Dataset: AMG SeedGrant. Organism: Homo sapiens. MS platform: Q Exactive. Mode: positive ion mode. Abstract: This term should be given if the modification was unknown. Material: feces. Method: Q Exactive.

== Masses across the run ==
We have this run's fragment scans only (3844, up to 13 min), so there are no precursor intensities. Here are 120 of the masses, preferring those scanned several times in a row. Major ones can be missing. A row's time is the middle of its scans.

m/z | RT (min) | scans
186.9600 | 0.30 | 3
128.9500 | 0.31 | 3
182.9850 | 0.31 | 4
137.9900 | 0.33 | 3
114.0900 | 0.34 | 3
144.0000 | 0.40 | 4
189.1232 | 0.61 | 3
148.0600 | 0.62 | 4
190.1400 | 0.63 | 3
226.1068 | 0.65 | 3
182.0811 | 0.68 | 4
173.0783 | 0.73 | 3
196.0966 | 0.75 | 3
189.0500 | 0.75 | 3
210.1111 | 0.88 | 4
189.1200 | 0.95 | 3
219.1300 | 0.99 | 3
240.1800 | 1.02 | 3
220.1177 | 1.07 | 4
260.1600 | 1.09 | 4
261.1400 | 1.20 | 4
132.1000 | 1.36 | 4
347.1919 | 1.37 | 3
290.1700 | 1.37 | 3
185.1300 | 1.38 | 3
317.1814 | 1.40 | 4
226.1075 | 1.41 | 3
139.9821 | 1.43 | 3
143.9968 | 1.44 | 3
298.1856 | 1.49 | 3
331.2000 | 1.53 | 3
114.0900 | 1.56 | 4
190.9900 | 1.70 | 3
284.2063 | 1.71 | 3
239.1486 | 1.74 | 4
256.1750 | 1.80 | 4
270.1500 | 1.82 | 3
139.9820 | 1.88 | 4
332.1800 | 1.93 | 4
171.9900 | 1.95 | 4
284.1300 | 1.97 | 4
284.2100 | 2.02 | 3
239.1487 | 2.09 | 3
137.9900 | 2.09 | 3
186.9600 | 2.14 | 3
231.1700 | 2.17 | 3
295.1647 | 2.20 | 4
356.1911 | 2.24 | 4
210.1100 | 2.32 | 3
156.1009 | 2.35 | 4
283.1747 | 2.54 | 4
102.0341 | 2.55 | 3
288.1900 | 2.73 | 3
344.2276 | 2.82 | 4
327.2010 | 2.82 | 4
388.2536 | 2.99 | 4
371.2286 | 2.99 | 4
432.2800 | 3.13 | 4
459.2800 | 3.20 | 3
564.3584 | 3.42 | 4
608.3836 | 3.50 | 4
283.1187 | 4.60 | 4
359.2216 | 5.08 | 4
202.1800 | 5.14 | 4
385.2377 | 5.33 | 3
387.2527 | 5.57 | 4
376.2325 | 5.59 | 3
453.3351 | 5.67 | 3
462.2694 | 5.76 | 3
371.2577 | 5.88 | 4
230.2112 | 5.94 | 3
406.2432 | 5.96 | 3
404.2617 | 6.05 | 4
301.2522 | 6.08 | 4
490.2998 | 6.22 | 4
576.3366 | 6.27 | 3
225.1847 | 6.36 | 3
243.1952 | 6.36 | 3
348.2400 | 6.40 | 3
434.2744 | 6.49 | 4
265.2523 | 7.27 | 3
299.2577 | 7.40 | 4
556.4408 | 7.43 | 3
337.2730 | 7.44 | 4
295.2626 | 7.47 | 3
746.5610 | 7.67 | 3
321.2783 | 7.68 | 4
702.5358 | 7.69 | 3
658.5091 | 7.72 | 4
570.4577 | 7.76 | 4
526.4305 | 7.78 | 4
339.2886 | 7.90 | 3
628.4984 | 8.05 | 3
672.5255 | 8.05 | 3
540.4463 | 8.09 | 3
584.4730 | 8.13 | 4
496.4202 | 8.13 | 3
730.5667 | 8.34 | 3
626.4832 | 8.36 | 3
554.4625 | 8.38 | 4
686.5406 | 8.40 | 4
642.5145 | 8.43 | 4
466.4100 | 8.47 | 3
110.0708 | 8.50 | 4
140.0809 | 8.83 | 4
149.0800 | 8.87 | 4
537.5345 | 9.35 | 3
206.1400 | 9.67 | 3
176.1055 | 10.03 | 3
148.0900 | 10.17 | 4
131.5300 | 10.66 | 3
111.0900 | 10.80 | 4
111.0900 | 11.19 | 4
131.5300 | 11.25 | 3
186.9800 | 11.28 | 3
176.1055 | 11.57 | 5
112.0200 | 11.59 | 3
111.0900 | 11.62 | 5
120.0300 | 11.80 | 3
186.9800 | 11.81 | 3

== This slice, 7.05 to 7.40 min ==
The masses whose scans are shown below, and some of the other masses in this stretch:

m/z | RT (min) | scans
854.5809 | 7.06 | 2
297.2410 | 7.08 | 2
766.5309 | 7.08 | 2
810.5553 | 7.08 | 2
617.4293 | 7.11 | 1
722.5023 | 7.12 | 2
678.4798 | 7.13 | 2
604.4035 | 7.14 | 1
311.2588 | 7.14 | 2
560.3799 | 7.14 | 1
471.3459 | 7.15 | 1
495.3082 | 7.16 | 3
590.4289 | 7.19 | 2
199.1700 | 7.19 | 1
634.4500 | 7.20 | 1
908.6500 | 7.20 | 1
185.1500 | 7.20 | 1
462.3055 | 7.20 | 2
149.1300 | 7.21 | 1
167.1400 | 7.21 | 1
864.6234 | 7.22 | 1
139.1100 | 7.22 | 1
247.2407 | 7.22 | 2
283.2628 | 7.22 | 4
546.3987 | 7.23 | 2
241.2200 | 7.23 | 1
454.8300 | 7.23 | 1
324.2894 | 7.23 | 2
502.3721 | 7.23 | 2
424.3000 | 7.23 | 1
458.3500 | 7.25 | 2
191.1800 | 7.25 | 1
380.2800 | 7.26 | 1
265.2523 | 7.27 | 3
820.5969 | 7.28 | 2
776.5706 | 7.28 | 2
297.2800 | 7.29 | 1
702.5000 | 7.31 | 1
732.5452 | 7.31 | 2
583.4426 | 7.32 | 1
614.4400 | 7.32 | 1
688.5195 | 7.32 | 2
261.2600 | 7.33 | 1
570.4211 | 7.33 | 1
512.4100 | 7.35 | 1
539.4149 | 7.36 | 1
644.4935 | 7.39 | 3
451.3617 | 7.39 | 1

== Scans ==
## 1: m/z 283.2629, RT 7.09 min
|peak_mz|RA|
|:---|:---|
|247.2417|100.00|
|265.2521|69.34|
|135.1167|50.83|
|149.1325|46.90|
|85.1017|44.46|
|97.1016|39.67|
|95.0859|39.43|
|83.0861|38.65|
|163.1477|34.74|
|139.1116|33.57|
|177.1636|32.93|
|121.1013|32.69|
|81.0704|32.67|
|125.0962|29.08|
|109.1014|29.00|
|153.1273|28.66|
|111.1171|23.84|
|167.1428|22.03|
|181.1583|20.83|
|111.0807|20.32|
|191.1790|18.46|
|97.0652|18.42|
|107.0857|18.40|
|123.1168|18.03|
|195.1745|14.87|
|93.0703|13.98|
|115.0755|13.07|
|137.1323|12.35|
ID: FA 18:1, C18H34O2, [M+H]+ (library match). The chain is known only by its carbons and double bonds.
Peak formulas, by exact mass:
  95.0859: C7H11+
  97.0652: C6H9O+
  97.1016: C7H13+
  107.0857: C8H11+
  109.1014: C8H13+
  111.0807: C7H11O+
  111.1171: C8H15+
  115.0755: C6H11O2+
  121.1013: C9H13+
  123.1168: C9H15+
  125.0962: C8H13O+
  135.1167: C10H15+
  137.1323: C10H17+
  139.1116: C9H15O+
  149.1325: C11H17+
  153.1273: C10H17O+
  167.1428: C11H19O+
  181.1583: C12H21O+
  195.1745: C13H23O+ (C5H12O lost)
  247.2417: C18H31+ (2 H2O lost)
  265.2521: C18H33O+ (H2O lost)

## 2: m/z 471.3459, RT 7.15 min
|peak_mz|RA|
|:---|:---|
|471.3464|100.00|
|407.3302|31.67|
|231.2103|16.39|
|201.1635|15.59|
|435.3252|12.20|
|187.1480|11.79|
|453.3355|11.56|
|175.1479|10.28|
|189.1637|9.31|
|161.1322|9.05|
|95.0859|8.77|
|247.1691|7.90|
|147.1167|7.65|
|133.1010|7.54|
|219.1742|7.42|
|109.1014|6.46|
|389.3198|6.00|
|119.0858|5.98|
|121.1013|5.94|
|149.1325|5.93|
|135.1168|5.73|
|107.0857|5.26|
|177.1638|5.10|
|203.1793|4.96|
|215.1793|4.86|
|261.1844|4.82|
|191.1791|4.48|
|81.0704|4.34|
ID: Putatively Asiatic Acid (C30H48O5, [M+H-H2O]+): CC1CCC2(C(=O)O)CCC3(C)C(=CCC4C5(C)CC(O)C(O)C(C)(CO)C5CCC43C)C2C1C Stereochemistry is not determined.
Peak formulas, by exact mass:
  81.0704: C6H9+
  95.0859: C7H11+
  107.0857: C8H11+
  109.1014: C8H13+
  119.0858: C9H11+
  121.1013: C9H13+
  133.1010: C10H13+
  135.1168: C10H15+
  147.1167: C11H15+
  149.1325: C11H17+
  161.1322: C12H17+
  175.1479: C13H19+
  177.1638: C13H21+
  187.1480: C14H19+
  189.1637: C14H21+
  191.1791: C14H23+
  201.1635: C15H21+
  203.1793: C15H23+
  215.1793: C16H23+
  219.1742: C15H23O+
  247.1691: C16H23O2+
  261.1844: C17H25O2+
  389.3198: C29H41+
  407.3302: C29H43O+ (CH2O2 + H2O lost)
  435.3252: C30H43O2+ (2 H2O lost)
  453.3355: C30H45O3+ (H2O lost)
  471.3464: precursor

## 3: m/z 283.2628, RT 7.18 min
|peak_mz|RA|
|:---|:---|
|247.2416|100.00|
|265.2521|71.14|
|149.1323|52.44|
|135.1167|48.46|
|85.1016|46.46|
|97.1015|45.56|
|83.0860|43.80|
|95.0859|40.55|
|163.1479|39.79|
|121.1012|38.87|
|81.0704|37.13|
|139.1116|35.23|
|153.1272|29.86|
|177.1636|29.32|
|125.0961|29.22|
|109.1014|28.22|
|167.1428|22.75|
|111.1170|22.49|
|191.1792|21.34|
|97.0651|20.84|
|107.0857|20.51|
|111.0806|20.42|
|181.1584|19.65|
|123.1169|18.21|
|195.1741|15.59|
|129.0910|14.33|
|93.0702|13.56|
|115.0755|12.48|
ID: [M+H]+ of FA 18:1, C18H34O2; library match, given at the level the spectrum supports.
Peak formulas, by exact mass:
  95.0859: C7H11+
  97.0651: C6H9O+
  97.1015: C7H13+
  107.0857: C8H11+
  109.1014: C8H13+
  111.0806: C7H11O+
  111.1170: C8H15+
  115.0755: C6H11O2+
  121.1012: C9H13+
  123.1169: C9H15+
  125.0961: C8H13O+
  129.0910: C7H13O2+
  135.1167: C10H15+
  139.1116: C9H15O+
  149.1323: C11H17+
  153.1272: C10H17O+
  167.1428: C11H19O+
  181.1584: C12H21O+
  195.1741: C13H23O+ (C5H12O lost)
  247.2416: C18H31+ (2 H2O lost)
  265.2521: C18H33O+ (H2O lost)

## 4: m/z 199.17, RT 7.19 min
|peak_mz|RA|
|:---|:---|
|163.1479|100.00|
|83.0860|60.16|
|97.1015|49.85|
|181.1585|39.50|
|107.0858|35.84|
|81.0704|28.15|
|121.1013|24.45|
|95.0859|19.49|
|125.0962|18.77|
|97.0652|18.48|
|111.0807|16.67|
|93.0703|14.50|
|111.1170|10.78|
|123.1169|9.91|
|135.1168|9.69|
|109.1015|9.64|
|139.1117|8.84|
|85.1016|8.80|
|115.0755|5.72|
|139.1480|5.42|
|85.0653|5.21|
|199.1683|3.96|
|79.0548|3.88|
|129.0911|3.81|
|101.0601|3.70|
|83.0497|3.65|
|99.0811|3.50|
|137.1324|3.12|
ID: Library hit: 3-hydroxylauric acid; C12H24O3; [M+H-H2O]+; CCCCCCCCCC(O)CC(=O)O. Shorthand FA 12:0;O. The spectrum does not place double bonds or branches. (Hydroxy acids and derivatives).
Peak formulas, by exact mass:
  79.0548: C6H7+
  81.0704: C6H9+
  83.0497: C5H7O+
  83.0860: C6H11+
  85.0653: C5H9O+
  85.1016: C6H13+
  93.0703: C7H9+
  95.0859: C7H11+
  97.0652: C6H9O+
  97.1015: C7H13+
  99.0811: C6H11O+
  101.0601: C5H9O2+ (C7H14 lost)
  107.0858: C8H11+
  109.1015: C8H13+ (C4H10O2 lost)
  111.0807: C7H11O+ (C5H12O lost)
  111.1170: C8H15+ (C4H8O2 lost)
  115.0755: C6H11O2+ (C6H12 lost)
  121.1013: C9H13+
  123.1169: C9H15+ (C3H8O2 lost)
  125.0962: C8H13O+ (C4H10O lost)
  129.0911: C7H13O2+ (C5H10 lost)
  135.1168: C10H15+
  137.1324: C10H17+ (C2H6O2 lost)
  139.1117: C9H15O+ (C3H8O lost)
  139.1480: C10H19+ (C2H4O2 lost)
  163.1479: C12H19+ (2 H2O lost)
  181.1585: C12H21O+ (H2O lost)
  199.1683: precursor

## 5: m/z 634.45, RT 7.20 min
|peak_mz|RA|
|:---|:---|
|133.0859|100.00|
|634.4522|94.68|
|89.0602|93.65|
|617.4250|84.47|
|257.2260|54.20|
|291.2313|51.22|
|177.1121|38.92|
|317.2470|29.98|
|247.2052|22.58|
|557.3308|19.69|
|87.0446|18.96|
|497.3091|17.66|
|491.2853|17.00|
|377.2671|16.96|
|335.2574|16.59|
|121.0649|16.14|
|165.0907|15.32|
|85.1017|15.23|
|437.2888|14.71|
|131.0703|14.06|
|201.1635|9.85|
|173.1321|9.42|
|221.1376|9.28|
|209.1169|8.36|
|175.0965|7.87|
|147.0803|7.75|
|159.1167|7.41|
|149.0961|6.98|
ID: [M+NH4]+ of C33H60O10. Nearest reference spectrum Nonoxynol-9, CCCCCCCCCc1ccc(OCCOCCOCCOCCOCCOCCOCCOCCOCCO)cc1; the fit is partial, so an isomer is as likely. Compound class: Phenol ethers.
Peak formulas, by exact mass:
  85.1017: C6H13+
  87.0446: C4H7O2+
  89.0602: C4H9O2+
  121.0649: C8H9O+
  131.0703: C6H11O3+
  133.0859: C6H13O3+
  147.0803: C10H11O+
  149.0961: C10H13O+
  165.0907: C10H13O2+
  175.0965: C8H15O4+
  177.1121: C8H17O4+
  209.1169: C12H17O3+
  221.1376: C10H21O5+
  247.2052: C17H27O+
  291.2313: C19H31O2+
  335.2574: C21H35O3+
  491.2853: C24H43O10+
  617.4250: C33H61O10+ (NH3 lost)
  634.4522: precursor

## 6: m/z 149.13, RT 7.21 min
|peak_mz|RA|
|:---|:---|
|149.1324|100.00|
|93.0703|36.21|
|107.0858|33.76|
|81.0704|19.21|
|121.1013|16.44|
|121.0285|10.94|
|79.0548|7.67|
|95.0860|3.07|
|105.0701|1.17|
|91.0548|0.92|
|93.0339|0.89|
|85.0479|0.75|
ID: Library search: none. Formula: undetermined.

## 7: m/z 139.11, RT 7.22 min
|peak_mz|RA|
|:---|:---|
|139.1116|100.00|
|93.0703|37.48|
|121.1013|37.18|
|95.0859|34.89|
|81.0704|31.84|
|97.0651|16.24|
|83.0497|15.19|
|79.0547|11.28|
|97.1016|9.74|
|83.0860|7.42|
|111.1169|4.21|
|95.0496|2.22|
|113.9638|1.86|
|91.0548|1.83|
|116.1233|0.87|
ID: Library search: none. Formula: undetermined. Fragments with one fitting formula: 121.1013 C9H13+, 111.1169 C8H15+, 97.1016 C7H13+, 95.0859 C7H11+, 93.0703 C7H9+, 83.0860 C6H11+, 81.0704 C6H9+, 79.0547 C6H7+.

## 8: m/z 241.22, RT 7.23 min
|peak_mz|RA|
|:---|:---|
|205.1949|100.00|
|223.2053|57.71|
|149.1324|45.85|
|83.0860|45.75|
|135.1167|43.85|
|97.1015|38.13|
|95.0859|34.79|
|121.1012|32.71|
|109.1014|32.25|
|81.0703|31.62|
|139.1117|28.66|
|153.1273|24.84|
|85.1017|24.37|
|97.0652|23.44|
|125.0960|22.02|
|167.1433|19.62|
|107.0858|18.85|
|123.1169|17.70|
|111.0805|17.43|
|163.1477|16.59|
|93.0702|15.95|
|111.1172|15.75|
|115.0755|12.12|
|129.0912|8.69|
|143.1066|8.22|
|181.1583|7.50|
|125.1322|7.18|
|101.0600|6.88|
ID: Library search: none. Formula: undetermined.

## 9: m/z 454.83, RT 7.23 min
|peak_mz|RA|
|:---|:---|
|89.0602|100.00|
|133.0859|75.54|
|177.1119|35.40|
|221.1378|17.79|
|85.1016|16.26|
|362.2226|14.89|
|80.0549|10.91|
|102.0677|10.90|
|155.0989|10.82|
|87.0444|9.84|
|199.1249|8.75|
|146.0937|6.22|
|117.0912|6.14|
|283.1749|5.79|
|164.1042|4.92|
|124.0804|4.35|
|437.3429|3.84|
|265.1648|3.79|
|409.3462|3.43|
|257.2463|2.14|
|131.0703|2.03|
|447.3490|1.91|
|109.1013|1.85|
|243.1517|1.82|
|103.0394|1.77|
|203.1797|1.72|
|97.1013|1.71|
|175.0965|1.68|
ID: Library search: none. Formula: undetermined. Fragments with one fitting formula: 133.0859 C6H13O3+, 117.0912 C6H13O2+, 89.0602 C4H9O2+, 87.0444 C4H7O2+, 85.1016 C6H13+. Commonly read as 133.0859 (polyethylene glycol unit), 89.0602 (polyethylene glycol unit), though other structures fit.

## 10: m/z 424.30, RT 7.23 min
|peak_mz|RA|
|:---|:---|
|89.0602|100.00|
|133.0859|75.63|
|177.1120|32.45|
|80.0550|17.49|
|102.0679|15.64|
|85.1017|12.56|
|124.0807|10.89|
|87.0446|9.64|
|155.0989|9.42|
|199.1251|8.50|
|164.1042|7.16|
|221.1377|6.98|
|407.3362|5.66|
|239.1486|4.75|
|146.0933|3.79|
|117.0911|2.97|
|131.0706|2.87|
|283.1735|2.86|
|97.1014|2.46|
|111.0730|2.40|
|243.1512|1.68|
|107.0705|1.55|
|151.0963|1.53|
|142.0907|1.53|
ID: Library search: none. Formula: undetermined. Fragments with one fitting formula: 133.0859 C6H13O3+, 89.0602 C4H9O2+, 87.0446 C4H7O2+, 85.1017 C6H13+. Commonly read as 133.0859 (polyethylene glycol unit), 89.0602 (polyethylene glycol unit), though other structures fit.

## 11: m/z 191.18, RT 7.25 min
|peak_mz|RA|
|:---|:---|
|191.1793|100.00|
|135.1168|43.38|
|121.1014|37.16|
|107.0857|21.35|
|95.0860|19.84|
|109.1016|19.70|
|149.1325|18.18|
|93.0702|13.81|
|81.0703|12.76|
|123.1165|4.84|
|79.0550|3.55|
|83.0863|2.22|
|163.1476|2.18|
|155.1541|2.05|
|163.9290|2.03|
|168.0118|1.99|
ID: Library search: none. Formula: undetermined. Fragments with one fitting formula: 163.1476 C12H19+, 149.1325 C11H17+, 135.1168 C10H15+, 123.1165 C9H15+, 121.1014 C9H13+, 109.1016 C8H13+, 107.0857 C8H11+, 95.0860 C7H11+, 93.0702 C7H9+, 83.0863 C6H11+, 81.0703 C6H9+, 79.0550 C6H7+.

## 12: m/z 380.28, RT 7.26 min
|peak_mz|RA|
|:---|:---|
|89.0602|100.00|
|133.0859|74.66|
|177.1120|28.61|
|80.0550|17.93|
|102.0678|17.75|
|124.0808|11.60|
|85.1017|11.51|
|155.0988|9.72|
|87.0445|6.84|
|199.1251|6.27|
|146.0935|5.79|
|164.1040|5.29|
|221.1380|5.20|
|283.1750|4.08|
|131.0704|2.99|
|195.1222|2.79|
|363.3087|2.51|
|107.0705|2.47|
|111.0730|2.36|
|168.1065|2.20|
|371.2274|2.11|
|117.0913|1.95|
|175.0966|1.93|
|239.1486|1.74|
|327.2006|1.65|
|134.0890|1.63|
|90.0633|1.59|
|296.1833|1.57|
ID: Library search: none. Formula: undetermined. Fragments with one fitting formula: 133.0859 C6H13O3+, 89.0602 C4H9O2+, 87.0445 C4H7O2+, 85.1017 C6H13+. Commonly read as 133.0859 (polyethylene glycol unit), 89.0602 (polyethylene glycol unit), though other structures fit.

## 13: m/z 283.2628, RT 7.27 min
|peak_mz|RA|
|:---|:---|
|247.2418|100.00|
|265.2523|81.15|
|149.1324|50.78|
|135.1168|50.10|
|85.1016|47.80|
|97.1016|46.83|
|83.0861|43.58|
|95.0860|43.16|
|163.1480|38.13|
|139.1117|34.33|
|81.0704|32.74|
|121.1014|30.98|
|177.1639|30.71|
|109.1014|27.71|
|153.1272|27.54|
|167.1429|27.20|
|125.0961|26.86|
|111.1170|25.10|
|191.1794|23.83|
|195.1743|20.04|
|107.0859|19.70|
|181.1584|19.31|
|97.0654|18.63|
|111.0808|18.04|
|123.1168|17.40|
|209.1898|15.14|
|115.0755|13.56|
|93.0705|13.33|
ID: FA 18:1, C18H34O2, [M+H]+ (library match). The chain is known only by its carbons and double bonds. Compound class: fatty acid.
Peak formulas, by exact mass:
  95.0860: C7H11+
  97.0654: C6H9O+
  97.1016: C7H13+
  107.0859: C8H11+
  109.1014: C8H13+
  111.0808: C7H11O+
  111.1170: C8H15+
  115.0755: C6H11O2+
  121.1014: C9H13+
  123.1168: C9H15+
  125.0961: C8H13O+
  135.1168: C10H15+
  139.1117: C9H15O+
  149.1324: C11H17+
  153.1272: C10H17O+
  167.1429: C11H19O+
  181.1584: C12H21O+
  195.1743: C13H23O+ (C5H12O lost)
  209.1898: C14H25O+ (C4H10O lost)
  247.2418: C18H31+ (2 H2O lost)
  265.2523: C18H33O+ (H2O lost)

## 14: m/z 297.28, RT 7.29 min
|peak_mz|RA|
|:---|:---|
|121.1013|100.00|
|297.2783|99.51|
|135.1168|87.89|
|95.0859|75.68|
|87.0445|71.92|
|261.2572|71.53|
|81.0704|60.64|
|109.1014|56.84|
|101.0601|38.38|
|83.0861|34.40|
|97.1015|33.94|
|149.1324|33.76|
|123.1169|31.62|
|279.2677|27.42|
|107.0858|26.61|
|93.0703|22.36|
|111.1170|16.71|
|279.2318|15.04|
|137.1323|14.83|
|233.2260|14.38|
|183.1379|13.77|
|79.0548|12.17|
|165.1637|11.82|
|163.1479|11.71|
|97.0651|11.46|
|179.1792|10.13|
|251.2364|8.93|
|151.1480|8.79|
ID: [M+H]+ of C19H36O2. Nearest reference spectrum Lactobacillic acid, CCCCCCC1CC1CCCCCCCCCC(=O)O; the fit is partial, so an isomer is as likely. Belongs to Fatty Acyls.
Peak formulas, by exact mass:
  79.0548: C6H7+
  81.0704: C6H9+
  83.0861: C6H11+
  93.0703: C7H9+
  95.0859: C7H11+
  97.0651: C6H9O+
  97.1015: C7H13+
  107.0858: C8H11+
  109.1014: C8H13+
  111.1170: C8H15+
  121.1013: C9H13+
  123.1169: C9H15+
  135.1168: C10H15+
  137.1323: C10H17+
  149.1324: C11H17+
  151.1480: C11H19+
  163.1479: C12H19+
  165.1637: C12H21+
  261.2572: C19H33+ (2 H2O lost)
  279.2677: C19H35O+ (H2O lost)
  297.2783: precursor

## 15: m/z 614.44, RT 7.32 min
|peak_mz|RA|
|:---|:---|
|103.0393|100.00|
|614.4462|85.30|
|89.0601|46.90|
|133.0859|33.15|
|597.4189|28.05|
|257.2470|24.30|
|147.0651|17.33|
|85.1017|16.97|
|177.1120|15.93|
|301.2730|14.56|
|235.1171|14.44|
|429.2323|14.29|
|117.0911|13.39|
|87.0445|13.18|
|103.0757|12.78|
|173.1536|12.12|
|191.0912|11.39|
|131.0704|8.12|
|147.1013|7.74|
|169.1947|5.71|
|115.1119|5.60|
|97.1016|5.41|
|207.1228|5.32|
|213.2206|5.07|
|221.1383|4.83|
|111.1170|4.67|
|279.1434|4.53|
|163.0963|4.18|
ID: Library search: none. Formula: undetermined. Fragments with one fitting formula: 169.1947 C12H25+, 133.0859 C6H13O3+, 131.0704 C6H11O3+, 117.0911 C6H13O2+, 115.1119 C7H15O+, 103.0757 C5H11O2+, 103.0393 C4H7O3+, 97.1016 C7H13+, 89.0601 C4H9O2+, 87.0445 C4H7O2+, 85.1017 C6H13+. Commonly read as 133.0859 (polyethylene glycol unit), 89.0601 (polyethylene glycol unit), though other structures fit.

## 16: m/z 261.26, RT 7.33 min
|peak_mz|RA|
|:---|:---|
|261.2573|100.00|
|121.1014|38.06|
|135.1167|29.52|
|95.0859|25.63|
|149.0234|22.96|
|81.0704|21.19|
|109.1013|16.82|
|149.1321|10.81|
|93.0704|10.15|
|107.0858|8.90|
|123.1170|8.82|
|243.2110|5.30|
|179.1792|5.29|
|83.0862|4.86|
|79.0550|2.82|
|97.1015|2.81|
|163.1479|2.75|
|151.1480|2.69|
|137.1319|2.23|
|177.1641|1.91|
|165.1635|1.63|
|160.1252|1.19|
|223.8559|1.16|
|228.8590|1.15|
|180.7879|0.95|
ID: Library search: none. Formula: undetermined. Fragments with one fitting formula: 95.0859 C7H11+, 93.0704 C7H9+, 83.0862 C6H11+, 81.0704 C6H9+, 79.0550 C6H7+.

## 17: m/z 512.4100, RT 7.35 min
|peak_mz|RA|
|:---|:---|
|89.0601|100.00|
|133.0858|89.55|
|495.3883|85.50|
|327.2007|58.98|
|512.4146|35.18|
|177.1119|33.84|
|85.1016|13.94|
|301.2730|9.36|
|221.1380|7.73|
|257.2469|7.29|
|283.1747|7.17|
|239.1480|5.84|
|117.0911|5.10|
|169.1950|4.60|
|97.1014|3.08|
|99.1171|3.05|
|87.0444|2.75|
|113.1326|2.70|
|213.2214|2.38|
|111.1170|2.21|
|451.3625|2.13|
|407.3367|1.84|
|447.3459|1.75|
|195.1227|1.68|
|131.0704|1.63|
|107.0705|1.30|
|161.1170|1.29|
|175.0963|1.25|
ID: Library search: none. Formula: undetermined. Fragments with one fitting formula: 133.0858 C6H13O3+, 117.0911 C6H13O2+, 89.0601 C4H9O2+, 85.1016 C6H13+. Commonly read as 133.0858 (polyethylene glycol unit), 89.0601 (polyethylene glycol unit), though other structures fit.

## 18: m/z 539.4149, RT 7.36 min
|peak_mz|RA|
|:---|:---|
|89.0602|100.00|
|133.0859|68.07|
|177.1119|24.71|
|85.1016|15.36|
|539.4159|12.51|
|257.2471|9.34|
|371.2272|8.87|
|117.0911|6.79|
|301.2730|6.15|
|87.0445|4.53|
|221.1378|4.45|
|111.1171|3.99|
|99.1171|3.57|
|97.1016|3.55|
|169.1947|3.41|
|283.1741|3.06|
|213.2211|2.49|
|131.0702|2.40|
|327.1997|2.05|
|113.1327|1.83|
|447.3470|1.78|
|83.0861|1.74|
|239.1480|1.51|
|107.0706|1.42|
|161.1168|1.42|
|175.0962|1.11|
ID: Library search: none. Formula: undetermined. Fragments with one fitting formula: 133.0859 C6H13O3+, 117.0911 C6H13O2+, 89.0602 C4H9O2+, 85.1016 C6H13+. Commonly read as 133.0859 (polyethylene glycol unit), 89.0602 (polyethylene glycol unit), though other structures fit.

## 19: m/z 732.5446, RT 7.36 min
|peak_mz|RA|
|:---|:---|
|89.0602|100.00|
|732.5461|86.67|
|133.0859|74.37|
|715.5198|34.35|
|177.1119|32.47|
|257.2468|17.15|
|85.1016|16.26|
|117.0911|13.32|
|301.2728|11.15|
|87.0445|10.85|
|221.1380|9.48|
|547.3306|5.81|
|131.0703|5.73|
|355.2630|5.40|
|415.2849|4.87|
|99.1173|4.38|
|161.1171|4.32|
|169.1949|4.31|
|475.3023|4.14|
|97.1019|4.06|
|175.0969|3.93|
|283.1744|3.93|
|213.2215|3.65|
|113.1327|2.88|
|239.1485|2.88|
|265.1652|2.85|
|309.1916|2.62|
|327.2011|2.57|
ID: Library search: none. Formula: undetermined. Fragments with one fitting formula: 133.0859 C6H13O3+, 131.0703 C6H11O3+, 117.0911 C6H13O2+, 89.0602 C4H9O2+, 87.0445 C4H7O2+, 85.1016 C6H13+. Commonly read as 133.0859 (polyethylene glycol unit), 89.0602 (polyethylene glycol unit), though other structures fit.

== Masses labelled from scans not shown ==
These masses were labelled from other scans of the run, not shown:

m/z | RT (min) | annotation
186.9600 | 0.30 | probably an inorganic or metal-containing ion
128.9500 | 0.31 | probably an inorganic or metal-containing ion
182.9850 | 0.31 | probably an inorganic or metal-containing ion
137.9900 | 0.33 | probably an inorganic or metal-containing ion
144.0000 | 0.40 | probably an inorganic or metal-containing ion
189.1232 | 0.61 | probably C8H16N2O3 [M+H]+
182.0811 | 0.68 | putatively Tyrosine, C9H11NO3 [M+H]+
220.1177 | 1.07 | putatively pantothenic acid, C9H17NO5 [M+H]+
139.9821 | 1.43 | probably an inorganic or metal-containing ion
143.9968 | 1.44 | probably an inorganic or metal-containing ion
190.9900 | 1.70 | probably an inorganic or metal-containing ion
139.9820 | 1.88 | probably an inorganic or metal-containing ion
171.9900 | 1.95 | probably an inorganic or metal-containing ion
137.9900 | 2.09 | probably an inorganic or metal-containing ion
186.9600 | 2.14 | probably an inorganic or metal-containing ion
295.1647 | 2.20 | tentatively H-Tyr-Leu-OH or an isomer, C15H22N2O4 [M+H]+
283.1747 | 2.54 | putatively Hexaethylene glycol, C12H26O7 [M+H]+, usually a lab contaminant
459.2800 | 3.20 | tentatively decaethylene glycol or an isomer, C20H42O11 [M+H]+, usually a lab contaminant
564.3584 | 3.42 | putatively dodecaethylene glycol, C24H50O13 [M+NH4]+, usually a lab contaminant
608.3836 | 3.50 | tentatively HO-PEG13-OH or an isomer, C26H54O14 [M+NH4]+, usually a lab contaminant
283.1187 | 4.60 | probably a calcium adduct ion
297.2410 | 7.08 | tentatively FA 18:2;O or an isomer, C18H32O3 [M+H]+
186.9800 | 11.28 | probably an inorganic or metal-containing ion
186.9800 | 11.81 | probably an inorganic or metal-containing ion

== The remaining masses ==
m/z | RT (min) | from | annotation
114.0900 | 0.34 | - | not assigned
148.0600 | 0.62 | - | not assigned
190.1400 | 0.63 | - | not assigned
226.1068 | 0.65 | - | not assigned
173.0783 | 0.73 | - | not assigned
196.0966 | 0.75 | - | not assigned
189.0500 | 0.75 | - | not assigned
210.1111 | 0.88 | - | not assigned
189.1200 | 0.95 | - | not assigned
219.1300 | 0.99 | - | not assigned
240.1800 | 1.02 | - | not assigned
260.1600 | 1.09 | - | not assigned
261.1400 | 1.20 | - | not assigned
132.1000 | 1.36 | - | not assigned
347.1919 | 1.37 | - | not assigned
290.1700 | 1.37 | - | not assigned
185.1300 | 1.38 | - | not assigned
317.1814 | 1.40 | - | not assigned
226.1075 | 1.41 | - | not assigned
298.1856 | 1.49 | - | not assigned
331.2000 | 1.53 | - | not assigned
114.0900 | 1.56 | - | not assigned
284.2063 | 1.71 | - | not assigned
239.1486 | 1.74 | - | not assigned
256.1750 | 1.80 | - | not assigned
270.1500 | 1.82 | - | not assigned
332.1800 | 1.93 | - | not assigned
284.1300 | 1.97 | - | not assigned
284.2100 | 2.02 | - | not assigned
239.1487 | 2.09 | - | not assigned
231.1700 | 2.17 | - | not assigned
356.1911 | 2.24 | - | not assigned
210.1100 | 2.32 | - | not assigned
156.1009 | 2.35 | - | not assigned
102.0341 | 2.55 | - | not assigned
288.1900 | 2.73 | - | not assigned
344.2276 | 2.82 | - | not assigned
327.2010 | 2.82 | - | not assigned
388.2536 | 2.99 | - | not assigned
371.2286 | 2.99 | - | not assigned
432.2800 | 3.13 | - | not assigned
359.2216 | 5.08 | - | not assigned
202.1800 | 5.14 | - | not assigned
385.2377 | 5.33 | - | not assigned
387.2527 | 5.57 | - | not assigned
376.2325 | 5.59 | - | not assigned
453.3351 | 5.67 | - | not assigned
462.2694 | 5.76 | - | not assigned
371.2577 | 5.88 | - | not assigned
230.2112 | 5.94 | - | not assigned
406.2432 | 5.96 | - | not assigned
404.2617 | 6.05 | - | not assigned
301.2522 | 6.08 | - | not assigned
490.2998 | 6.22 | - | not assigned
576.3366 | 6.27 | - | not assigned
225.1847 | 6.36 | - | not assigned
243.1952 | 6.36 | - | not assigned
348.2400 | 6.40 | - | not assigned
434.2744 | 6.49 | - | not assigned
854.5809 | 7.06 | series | likely a PEG-type polymer or detergent, one of a series with steps of C2H4O
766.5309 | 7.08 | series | likely a PEG-type polymer or detergent, one of a series with steps of C2H4O
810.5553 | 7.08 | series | likely a PEG-type polymer or detergent, one of a series with steps of C2H4O
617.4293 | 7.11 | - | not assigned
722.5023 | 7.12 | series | likely a PEG-type polymer or detergent, one of a series with steps of C2H4O
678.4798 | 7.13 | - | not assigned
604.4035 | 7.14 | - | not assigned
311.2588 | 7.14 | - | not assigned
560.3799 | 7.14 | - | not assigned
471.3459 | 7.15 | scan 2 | putatively Asiatic Acid, C30H48O5 [M+H-H2O]+
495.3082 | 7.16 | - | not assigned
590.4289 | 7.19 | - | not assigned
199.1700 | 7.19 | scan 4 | putatively 3-hydroxylauric acid or an isomer, C12H24O3 [M+H-H2O]+
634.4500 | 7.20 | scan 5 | tentatively Nonoxynol-9 or an isomer, C33H60O10 [M+NH4]+, usually a lab contaminant
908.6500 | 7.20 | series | likely a PEG-type polymer or detergent, one of a series with steps of C2H4O
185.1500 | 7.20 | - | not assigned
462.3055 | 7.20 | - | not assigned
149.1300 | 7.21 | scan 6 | not assigned
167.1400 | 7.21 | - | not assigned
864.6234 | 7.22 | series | likely a PEG-type polymer or detergent, one of a series with steps of C2H4O
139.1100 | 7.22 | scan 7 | not assigned
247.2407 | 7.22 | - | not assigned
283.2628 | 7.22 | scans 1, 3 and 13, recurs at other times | putatively FA 18:1, C18H34O2 [M+H]+ (perhaps background, or a peak's tail)
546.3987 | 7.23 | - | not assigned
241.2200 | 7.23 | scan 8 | not assigned
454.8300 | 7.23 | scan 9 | not assigned
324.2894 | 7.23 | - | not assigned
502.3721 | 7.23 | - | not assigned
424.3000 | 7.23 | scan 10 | not assigned
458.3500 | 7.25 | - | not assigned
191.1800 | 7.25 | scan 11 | not assigned
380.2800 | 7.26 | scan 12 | not assigned
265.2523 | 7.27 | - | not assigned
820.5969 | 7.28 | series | likely a PEG-type polymer or detergent, one of a series with steps of C2H4O
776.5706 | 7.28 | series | likely a PEG-type polymer or detergent, one of a series with steps of C2H4O
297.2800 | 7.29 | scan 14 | tentatively Lactobacillic acid or an isomer, C19H36O2 [M+H]+
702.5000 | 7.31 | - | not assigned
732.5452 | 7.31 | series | likely a PEG-type polymer or detergent, one of a series with steps of C2H4O
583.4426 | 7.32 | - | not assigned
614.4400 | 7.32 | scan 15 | not assigned
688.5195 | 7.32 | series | likely a PEG-type polymer or detergent, one of a series with steps of C2H4O
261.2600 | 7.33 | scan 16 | not assigned
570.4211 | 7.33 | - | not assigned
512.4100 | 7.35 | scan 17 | not assigned
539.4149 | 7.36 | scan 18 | not assigned
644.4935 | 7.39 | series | likely a PEG-type polymer or detergent, one of a series with steps of C2H4O
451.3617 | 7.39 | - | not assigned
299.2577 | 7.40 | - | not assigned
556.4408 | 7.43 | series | likely a PEG-type polymer or detergent, one of a series with steps of C2H4O
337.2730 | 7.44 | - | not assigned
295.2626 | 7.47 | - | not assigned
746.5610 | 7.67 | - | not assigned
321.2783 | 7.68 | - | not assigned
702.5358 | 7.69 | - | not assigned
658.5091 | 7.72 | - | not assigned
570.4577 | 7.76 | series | likely a PEG-type polymer or detergent, one of a series with steps of C2H4O
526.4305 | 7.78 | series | likely a PEG-type polymer or detergent, one of a series with steps of C2H4O
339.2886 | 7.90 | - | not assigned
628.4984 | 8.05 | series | likely a PEG-type polymer or detergent, one of a series with steps of C2H4O
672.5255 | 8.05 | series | likely a PEG-type polymer or detergent, one of a series with steps of C2H4O
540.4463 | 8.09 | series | likely a PEG-type polymer or detergent, one of a series with steps of C2H4O
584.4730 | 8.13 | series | likely a PEG-type polymer or detergent, one of a series with steps of C2H4O
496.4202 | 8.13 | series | likely a PEG-type polymer or detergent, one of a series with steps of C2H4O
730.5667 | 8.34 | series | likely a PEG-type polymer or detergent, one of a series with steps of C2H4O
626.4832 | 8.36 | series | likely a PEG-type polymer or detergent, one of a series with steps of C2H4O
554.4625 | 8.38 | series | likely a PEG-type polymer or detergent, one of a series with steps of C2H4O
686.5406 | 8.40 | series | likely a PEG-type polymer or detergent, one of a series with steps of C2H4O
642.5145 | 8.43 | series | likely a PEG-type polymer or detergent, one of a series with steps of C2H4O
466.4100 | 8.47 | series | likely a PEG-type polymer or detergent, one of a series with steps of C2H4O
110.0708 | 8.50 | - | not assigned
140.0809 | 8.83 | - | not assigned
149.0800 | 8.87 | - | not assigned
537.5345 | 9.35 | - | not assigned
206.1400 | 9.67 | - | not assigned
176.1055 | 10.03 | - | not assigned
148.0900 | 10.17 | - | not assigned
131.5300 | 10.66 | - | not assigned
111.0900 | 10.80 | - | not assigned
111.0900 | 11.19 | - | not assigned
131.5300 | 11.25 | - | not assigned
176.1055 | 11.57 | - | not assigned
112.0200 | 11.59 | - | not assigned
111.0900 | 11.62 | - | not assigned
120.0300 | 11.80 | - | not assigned